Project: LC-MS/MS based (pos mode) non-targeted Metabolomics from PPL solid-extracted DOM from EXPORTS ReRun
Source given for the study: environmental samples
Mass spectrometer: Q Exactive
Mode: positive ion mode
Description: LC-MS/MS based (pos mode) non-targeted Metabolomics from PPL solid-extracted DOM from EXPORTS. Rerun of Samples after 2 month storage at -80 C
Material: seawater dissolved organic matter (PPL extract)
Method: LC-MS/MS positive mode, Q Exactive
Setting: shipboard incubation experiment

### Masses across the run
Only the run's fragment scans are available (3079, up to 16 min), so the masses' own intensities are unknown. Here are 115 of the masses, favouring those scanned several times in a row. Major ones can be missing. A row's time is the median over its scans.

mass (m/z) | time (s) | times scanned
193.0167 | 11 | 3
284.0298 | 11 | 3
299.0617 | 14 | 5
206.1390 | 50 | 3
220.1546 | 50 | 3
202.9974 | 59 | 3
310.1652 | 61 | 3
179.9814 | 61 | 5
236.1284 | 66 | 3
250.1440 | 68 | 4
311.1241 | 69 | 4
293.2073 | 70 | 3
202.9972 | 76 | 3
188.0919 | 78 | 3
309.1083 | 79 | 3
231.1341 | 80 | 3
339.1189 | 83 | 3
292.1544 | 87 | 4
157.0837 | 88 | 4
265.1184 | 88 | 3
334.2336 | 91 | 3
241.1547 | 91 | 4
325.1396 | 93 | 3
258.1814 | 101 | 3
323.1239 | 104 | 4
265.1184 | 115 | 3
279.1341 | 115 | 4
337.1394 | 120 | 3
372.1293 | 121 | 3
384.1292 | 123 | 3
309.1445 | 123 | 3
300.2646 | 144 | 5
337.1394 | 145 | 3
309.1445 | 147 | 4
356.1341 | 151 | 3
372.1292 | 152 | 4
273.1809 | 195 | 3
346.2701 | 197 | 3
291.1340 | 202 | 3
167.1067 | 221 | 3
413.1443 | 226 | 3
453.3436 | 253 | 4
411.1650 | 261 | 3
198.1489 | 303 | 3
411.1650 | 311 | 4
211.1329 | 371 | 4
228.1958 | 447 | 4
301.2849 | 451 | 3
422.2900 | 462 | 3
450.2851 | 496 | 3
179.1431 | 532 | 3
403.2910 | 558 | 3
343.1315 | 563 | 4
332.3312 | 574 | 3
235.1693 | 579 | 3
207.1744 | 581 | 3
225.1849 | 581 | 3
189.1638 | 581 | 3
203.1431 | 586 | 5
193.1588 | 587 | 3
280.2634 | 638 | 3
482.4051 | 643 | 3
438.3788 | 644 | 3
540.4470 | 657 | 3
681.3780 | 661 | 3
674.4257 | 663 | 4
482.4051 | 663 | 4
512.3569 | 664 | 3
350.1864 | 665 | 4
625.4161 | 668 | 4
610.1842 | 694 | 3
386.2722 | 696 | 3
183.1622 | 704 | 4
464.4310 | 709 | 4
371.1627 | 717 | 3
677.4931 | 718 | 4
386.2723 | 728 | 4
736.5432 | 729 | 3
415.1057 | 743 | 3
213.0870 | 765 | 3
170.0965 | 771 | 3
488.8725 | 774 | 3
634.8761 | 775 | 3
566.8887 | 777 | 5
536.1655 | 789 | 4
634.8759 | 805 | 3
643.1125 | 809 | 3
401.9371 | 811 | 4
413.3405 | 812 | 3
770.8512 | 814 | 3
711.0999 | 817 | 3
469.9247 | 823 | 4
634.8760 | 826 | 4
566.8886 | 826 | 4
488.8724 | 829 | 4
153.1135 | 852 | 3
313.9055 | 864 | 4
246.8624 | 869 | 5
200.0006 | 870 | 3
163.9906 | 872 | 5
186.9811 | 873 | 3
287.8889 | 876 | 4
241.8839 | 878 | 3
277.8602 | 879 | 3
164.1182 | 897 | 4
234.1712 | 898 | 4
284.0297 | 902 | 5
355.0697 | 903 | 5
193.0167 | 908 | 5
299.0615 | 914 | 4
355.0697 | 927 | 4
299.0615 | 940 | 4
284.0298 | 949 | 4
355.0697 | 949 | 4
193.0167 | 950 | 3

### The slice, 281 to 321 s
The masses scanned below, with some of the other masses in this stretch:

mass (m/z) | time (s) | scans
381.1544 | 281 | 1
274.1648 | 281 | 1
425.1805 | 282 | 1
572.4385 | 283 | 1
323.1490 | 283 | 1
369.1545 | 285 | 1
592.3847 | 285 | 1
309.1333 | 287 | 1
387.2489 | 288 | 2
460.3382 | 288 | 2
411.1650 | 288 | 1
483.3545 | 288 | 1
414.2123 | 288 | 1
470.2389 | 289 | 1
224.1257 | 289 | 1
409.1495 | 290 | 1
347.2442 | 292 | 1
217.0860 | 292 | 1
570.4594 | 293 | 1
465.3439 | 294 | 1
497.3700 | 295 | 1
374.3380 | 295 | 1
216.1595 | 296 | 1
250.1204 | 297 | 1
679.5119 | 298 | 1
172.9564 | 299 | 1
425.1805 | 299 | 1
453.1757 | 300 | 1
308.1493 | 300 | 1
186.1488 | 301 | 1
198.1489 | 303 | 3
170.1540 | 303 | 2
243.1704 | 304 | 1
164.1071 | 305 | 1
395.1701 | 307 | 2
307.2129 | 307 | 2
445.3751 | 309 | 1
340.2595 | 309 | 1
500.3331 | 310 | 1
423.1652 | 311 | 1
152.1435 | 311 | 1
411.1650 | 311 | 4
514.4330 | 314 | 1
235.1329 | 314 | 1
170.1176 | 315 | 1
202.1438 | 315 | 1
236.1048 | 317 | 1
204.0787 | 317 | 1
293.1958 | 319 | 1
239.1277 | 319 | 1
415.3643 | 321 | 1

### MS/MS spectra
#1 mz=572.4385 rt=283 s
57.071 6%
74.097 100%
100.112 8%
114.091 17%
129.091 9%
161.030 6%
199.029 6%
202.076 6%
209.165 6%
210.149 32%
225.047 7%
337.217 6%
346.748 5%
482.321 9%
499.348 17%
Ion formula C29H58N5O6+; adduct and structure open. This ion alone may not settle the call. (p = 0.93).
Peak formulas, by exact mass:
210.149 C12H20NO2+
209.165 C12H21N2O+
129.091 C7H13O2+
114.091 C6H12NO+
100.112 C6H14N+
74.097 C4H12N+
57.071 C4H9+

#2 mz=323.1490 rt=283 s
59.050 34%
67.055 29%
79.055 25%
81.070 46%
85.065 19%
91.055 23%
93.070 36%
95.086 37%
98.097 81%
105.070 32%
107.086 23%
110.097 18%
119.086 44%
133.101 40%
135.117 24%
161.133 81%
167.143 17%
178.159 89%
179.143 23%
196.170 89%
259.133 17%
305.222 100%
Neutral losses: CH2O2 + H2O to 259.133. Small ions: 161.133 C12H17+, 135.117 C10H15+, 133.101 C10H13+, 119.086 C9H11+, 110.097 C7H12N+, 107.086 C8H11+, 105.070 C8H9+, 98.097 C6H12N+, 95.086 C7H11+, 93.070 C7H9+, 91.055 C7H7+, 85.065 C5H9O+, 81.070 C6H9+, 79.055 C6H7+. Possible markers: 91.055 (benzyl or tropylium).

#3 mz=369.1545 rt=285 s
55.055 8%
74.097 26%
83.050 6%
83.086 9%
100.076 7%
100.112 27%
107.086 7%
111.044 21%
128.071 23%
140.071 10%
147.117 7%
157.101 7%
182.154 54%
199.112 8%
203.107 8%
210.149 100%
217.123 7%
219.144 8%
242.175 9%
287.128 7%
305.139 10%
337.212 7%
Tentative composition C18H25O8+. This scan alone may not settle the call. Some main peaks are unassigned, so the spectrum may be mixed.

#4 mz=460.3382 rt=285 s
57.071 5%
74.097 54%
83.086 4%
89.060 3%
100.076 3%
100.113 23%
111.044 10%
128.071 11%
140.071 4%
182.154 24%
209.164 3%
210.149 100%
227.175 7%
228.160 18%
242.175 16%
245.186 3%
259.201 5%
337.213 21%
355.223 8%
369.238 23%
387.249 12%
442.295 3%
C23H46N3O6+; most likely C23H42N2O6 as [M+NH4]+. No structure assigned. (p = 0.75).
Peak formulas, by exact mass:
387.249 C19H35N2O6+
259.201 C13H27N2O3+
242.175 C13H24NO3+
228.160 C12H22NO3+
227.175 C12H23N2O2+
210.149 C12H20NO2+
182.154 C11H20NO+
140.071 C7H10NO2+
128.071 C6H10NO2+
111.044 C6H7O2+
100.113 C6H14N+
74.097 C4H12N+
57.071 C4H9+

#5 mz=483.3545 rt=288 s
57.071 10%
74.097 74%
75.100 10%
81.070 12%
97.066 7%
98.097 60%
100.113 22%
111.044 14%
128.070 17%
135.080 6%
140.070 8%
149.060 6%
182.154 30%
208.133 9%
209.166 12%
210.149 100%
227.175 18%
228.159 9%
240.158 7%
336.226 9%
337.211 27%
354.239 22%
C25H47N4O5+; most likely C25H46N4O5 as [M+H]+. No structure assigned. (p = 0.84).
Peak formulas, by exact mass:
354.239 C18H32N3O4+
228.159 C12H22NO3+
227.175 C12H23N2O2+
210.149 C12H20NO2+
209.166 C12H21N2O+
208.133 C12H18NO2+
182.154 C11H20NO+
149.060 C9H9O2+
140.070 C7H10NO2+
135.080 C9H11O+
128.070 C6H10NO2+
111.044 C6H7O2+
100.113 C6H14N+
98.097 C6H12N+
97.066 C6H9O+
81.070 C6H9+
74.097 C4H12N+
57.071 C4H9+

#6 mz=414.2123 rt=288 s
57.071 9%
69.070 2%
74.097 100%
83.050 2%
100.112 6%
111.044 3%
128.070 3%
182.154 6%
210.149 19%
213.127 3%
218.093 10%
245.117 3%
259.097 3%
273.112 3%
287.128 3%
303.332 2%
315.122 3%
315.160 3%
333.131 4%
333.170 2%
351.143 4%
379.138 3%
Small ions: 100.112 C6H14N+, 74.097 C4H12N+.

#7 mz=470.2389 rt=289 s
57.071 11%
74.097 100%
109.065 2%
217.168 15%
Small ions: 74.097 C4H12N+. Tentative formulas, best first: C23H36NO9+, score 0.43.

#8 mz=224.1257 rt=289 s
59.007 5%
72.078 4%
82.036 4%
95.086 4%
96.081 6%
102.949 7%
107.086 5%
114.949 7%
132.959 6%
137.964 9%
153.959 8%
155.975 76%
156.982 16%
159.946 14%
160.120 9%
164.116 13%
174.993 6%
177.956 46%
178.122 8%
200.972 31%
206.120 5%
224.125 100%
Ion formula C10H19NNaO3+; adduct and structure open. This ion alone may not settle the call. Some main peaks are unassigned, so the spectrum may be mixed.

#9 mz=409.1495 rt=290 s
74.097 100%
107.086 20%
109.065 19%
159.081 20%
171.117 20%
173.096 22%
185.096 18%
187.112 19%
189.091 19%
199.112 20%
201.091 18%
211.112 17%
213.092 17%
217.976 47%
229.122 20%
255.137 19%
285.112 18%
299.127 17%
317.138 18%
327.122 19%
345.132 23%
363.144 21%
C20H25O9+; most likely C20H24O9 as [M+H]+. No structure assigned. (p = 0.93).
Peak formulas, by exact mass:
363.144 C19H23O7+
317.138 C18H21O5+
229.122 C15H17O2+
213.092 C14H13O2+
211.112 C15H15O+
201.091 C13H13O2+
199.112 C14H15O+
189.091 C12H13O2+
187.112 C13H15O+
185.096 C13H13O+
173.096 C12H13O+
171.117 C13H15+
159.081 C11H11O+
109.065 C7H9O+
107.086 C8H11+
Candidates for C20H24O9 [M+H]+, with the chance of each:
Eurycomanone, C=C1C(O)C2(O)OCC34C(CC5C(C)=CC(=O)C(O)C5(C)C23)OC(=O)C(O)C14O (0.20)
CC1=CC(=O)C(O)C2(C)C1CC1OC(=O)C(O)C3(O)C(C)C4(O)C(=O)OCC13C42 (0.11)
CC1C(=O)OC2C(O)C34C5CC(C(C)(C)C)C36CC(=O)OC6OC4(C(=O)O5)C12O (0.07)
CC1C(=O)OC2CC34C5OC(=O)C3(OC3OC(=O)C(O)C34C(C(C)(C)C)C5O)C21 (0.04)
other (0.58)

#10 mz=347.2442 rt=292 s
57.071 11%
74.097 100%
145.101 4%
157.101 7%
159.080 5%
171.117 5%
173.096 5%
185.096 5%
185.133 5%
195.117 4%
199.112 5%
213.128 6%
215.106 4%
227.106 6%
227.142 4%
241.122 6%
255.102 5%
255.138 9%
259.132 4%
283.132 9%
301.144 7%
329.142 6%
Small ions: 157.101 C12H13+, 74.097 C4H12N+. Tentative formulas, best first: C19H31N4O2+, score 0.16.

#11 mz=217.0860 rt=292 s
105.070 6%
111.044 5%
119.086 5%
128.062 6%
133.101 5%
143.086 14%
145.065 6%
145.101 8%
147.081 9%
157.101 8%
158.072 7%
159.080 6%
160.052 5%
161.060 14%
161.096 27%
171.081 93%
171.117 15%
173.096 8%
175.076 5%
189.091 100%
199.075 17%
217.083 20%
Ion formula C13H13O3+; adduct and structure open. (p = 1.00).
Peak formulas, by exact mass:
199.075 C13H11O2+
189.091 C12H13O2+
175.076 C11H11O2+
173.096 C12H13O+
171.081 C12H11O+
161.096 C11H13O+
161.060 C10H9O2+
159.080 C11H11O+
147.081 C10H11O+
145.101 C11H13+
145.065 C10H9O+
143.086 C11H11+
133.101 C10H13+
119.086 C9H11+
111.044 C6H7O2+
105.070 C8H9+

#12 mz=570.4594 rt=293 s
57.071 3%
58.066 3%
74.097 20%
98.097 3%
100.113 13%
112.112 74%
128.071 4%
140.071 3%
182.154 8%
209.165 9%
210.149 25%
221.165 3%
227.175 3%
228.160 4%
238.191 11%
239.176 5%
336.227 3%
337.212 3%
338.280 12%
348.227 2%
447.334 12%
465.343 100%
Small ions: 112.112 C7H14N+, 100.113 C6H14N+, 74.097 C4H12N+.

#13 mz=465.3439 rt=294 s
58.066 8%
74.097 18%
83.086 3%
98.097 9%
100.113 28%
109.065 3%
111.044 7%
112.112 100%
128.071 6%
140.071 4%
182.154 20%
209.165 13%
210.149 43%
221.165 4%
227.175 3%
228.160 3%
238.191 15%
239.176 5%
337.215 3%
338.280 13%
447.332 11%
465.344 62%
Ion formula C25H45N4O4+; adduct and structure open. (p = 0.97).
Peak formulas, by exact mass:
465.344 precursor
338.280 C19H36N3O2+
239.176 C13H23N2O2+
238.191 C13H24N3O+
210.149 C12H20NO2+
209.165 C12H21N2O+
182.154 C11H20NO+
140.071 C7H10NO2+
128.071 C6H10NO2+
112.112 C7H14N+
111.044 C6H7O2+
100.113 C6H14N+
98.097 C6H12N+
74.097 C4H12N+
58.066 C3H8N+

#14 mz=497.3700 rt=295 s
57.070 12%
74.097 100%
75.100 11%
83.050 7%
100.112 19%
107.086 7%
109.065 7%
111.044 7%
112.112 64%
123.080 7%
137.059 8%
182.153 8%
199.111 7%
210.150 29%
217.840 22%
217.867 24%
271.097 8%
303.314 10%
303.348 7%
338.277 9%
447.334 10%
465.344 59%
Tentative composition C26H49N4O5+. This scan alone may not settle the call. (p = 0.70).
Peak formulas, by exact mass:
465.344 C25H45N4O4+
447.334 C25H43N4O3+
271.097 C16H15O4+
210.150 C12H20NO2+
137.059 C8H9O2+
123.080 C8H11O+
112.112 C7H14N+
111.044 C6H7O2+
109.065 C7H9O+
107.086 C8H11+
100.112 C6H14N+
83.050 C5H7O+
74.097 C4H12N+
57.070 C4H9+

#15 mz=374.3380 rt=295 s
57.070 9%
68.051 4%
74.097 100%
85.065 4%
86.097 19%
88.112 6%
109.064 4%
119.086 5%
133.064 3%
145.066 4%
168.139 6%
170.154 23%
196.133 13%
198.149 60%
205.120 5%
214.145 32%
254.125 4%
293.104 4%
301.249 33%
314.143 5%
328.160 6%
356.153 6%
Small ions: 170.154 C10H20NO+, 168.139 C10H18NO+, 119.086 C9H11+, 88.112 C5H14N+, 86.097 C5H12N+, 74.097 C4H12N+, 57.070 C4H9+. Possible markers: 86.097 (leucine or isoleucine immonium). Tentative formulas, best first: C20H44N3O3+, score 0.27.

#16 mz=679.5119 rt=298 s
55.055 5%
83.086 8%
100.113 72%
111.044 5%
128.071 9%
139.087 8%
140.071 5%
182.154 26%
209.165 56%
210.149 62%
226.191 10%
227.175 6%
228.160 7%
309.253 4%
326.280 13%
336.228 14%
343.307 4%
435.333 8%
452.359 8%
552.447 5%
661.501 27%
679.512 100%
Tentatively O=C1CCCCC(=O)NCCCCCCNC(=O)CCCCC(=O)NCCCCCCNC(=O)CCCCC(=O)NCCCCCCN1 or a related isomer (C36H66N6O6, [M+H]+). (p = 0.51). Class: Lactams.
Peak formulas, by exact mass:
679.512 precursor
661.501 C36H65N6O5+
343.307 C18H39N4O2+
336.228 C18H30N3O3+
228.160 C12H22NO3+
227.175 C12H23N2O2+
226.191 C12H24N3O+
210.149 C12H20NO2+
209.165 C12H21N2O+
182.154 C11H20NO+
140.071 C7H10NO2+
139.087 C7H11N2O+
128.071 C6H10NO2+
111.044 C6H7O2+
100.113 C6H14N+
83.086 C6H11+
55.055 C4H7+
Candidates for C36H66N6O6 [M+H]+, with the chance of each:
O=C1CCCCC(=O)NCCCCCCNC(=O)CCCCC(=O)NCCCCCCNC(=O)CCCCC(=O)NCCCCCCN1 (0.35)
other (0.65)

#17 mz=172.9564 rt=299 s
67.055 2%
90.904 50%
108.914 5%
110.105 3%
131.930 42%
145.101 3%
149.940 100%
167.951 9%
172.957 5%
Reads as inorganic or metal-containing ion. (p = 0.80)

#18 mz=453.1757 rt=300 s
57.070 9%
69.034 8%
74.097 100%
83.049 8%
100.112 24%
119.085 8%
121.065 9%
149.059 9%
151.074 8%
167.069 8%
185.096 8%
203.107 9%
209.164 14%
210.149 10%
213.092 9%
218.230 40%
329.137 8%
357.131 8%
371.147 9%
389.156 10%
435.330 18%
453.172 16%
Small ions: 121.065 C8H9O+, 100.112 C6H14N+, 83.049 C5H7O+, 74.097 C4H12N+, 57.070 C4H9+.

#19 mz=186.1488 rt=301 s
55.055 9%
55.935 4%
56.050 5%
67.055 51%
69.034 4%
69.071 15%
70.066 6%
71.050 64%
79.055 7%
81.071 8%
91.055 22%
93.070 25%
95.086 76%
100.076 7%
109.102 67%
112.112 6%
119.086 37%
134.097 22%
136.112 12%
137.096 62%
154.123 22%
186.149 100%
C10H20NO2+; most likely C10H19NO2 as [M+H]+. No structure assigned. (p = 0.89).
Peak formulas, by exact mass:
186.149 precursor
154.123 C9H16NO+
137.096 C9H13O+
136.112 C9H14N+
134.097 C9H12N+
119.086 C9H11+
112.112 C7H14N+
109.102 C8H13+
100.076 C5H10NO+
95.086 C7H11+
93.070 C7H9+
91.055 C7H7+
81.071 C6H9+
79.055 C6H7+
71.050 C4H7O+
70.066 C4H8N+
69.071 C5H9+
69.034 C4H5O+
67.055 C5H7+
56.050 C3H6N+
55.055 C4H7+

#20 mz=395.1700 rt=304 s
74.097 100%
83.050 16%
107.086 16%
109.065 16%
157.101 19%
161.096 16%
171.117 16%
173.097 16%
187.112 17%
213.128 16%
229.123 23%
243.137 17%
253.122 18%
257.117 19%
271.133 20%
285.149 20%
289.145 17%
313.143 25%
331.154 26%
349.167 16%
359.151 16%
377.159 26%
C20H27O8+; most likely C20H26O8 as [M+H]+. No structure assigned. (p = 0.94).
Peak formulas, by exact mass:
359.151 C20H23O6+
289.145 C17H21O4+
285.149 C18H21O3+
271.133 C17H19O3+
257.117 C16H17O3+
253.122 C17H17O2+
229.123 C15H17O2+
213.128 C15H17O+
187.112 C13H15O+
173.097 C12H13O+
171.117 C13H15+
161.096 C11H13O+
157.101 C12H13+
109.065 C7H9O+
107.086 C8H11+
83.050 C5H7O+

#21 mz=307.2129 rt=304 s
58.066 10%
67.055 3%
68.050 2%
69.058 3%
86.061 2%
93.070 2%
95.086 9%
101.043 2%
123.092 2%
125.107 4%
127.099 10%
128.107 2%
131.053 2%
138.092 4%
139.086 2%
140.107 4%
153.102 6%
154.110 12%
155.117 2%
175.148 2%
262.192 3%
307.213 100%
Possibly a dimer of the ion at 154.110. Neutral losses: CH3NO to 262.192. Small ions: 153.102 C8H13N2O+, 140.107 C8H14NO+, 138.092 C8H12NO+, 128.107 C7H14NO+, 125.107 C7H13N2+, 123.092 C7H11N2+, 95.086 C7H11+, 93.070 C7H9+, 86.061 C4H8NO+.

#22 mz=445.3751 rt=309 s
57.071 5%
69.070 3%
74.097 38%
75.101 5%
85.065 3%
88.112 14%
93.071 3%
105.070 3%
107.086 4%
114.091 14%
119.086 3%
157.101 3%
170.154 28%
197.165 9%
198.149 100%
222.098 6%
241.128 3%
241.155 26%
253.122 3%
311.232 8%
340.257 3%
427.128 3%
Small ions: 170.154 C10H20NO+, 114.091 C6H12NO+, 88.112 C5H14N+, 74.097 C4H12N+.

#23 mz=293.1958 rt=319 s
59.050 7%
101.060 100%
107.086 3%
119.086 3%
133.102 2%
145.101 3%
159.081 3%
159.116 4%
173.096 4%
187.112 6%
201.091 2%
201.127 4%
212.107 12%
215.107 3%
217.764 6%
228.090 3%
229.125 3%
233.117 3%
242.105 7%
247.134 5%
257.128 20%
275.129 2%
C14H29O6+; most likely C14H28O6 as [M+H]+. No structure assigned. (p = 0.84).
Peak formulas, by exact mass:
101.060 C5H9O2+
59.050 C3H7O+

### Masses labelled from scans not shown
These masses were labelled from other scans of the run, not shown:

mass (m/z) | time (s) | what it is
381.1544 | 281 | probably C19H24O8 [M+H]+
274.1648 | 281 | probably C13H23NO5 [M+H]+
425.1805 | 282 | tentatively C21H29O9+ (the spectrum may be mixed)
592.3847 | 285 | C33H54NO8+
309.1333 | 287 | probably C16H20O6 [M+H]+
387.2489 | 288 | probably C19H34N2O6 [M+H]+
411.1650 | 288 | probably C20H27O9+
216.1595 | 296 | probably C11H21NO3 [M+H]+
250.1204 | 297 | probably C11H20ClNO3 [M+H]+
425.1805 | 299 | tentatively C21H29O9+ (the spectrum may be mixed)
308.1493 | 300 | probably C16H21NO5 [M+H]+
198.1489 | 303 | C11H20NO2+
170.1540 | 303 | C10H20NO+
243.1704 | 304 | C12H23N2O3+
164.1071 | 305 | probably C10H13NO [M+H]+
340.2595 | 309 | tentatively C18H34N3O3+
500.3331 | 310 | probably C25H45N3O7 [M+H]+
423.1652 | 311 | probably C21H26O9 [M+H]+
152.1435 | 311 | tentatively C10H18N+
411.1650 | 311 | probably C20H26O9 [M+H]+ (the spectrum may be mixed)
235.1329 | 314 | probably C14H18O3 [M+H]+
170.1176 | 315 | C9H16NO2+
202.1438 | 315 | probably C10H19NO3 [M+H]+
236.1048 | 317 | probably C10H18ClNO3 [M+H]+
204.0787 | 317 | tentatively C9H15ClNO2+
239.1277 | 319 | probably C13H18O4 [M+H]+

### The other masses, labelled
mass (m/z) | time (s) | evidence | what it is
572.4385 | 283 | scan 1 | probably C29H58N5O6+
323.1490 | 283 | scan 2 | no label
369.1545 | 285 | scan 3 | tentatively C18H25O8+ (the spectrum may be mixed)
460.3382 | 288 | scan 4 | probably C23H42N2O6 [M+NH4]+
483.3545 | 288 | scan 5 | probably C25H46N4O5 [M+H]+
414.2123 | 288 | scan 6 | no label
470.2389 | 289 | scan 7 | no label
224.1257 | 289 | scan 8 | probably C10H19NNaO3+ (the spectrum may be mixed)
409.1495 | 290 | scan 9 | probably C20H24O9 [M+H]+
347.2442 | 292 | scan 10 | no label
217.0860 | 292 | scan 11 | C13H13O3+
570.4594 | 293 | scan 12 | no label
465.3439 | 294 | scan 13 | C25H45N4O4+
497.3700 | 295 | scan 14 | tentatively C26H49N4O5+
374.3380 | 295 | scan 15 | no label
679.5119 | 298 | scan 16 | tentatively O=C1CCCCC(=O)NCCCCCCNC(=O)CCCCC(=O)NCCCCCCNC(=O)CCCCC(=O)NCCCCCCN1 or an isomer, C36H66N6O6 [M+H]+, usually a lab contaminant
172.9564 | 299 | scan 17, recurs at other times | probably an inorganic or metal-containing ion (perhaps background, or a peak's tail)
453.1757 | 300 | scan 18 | no label
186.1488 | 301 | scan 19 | probably C10H19NO2 [M+H]+
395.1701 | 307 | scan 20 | probably C20H26O8 [M+H]+
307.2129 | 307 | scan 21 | no label
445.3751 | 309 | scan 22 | no label
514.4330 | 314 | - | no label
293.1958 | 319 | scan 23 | probably C14H28O6 [M+H]+
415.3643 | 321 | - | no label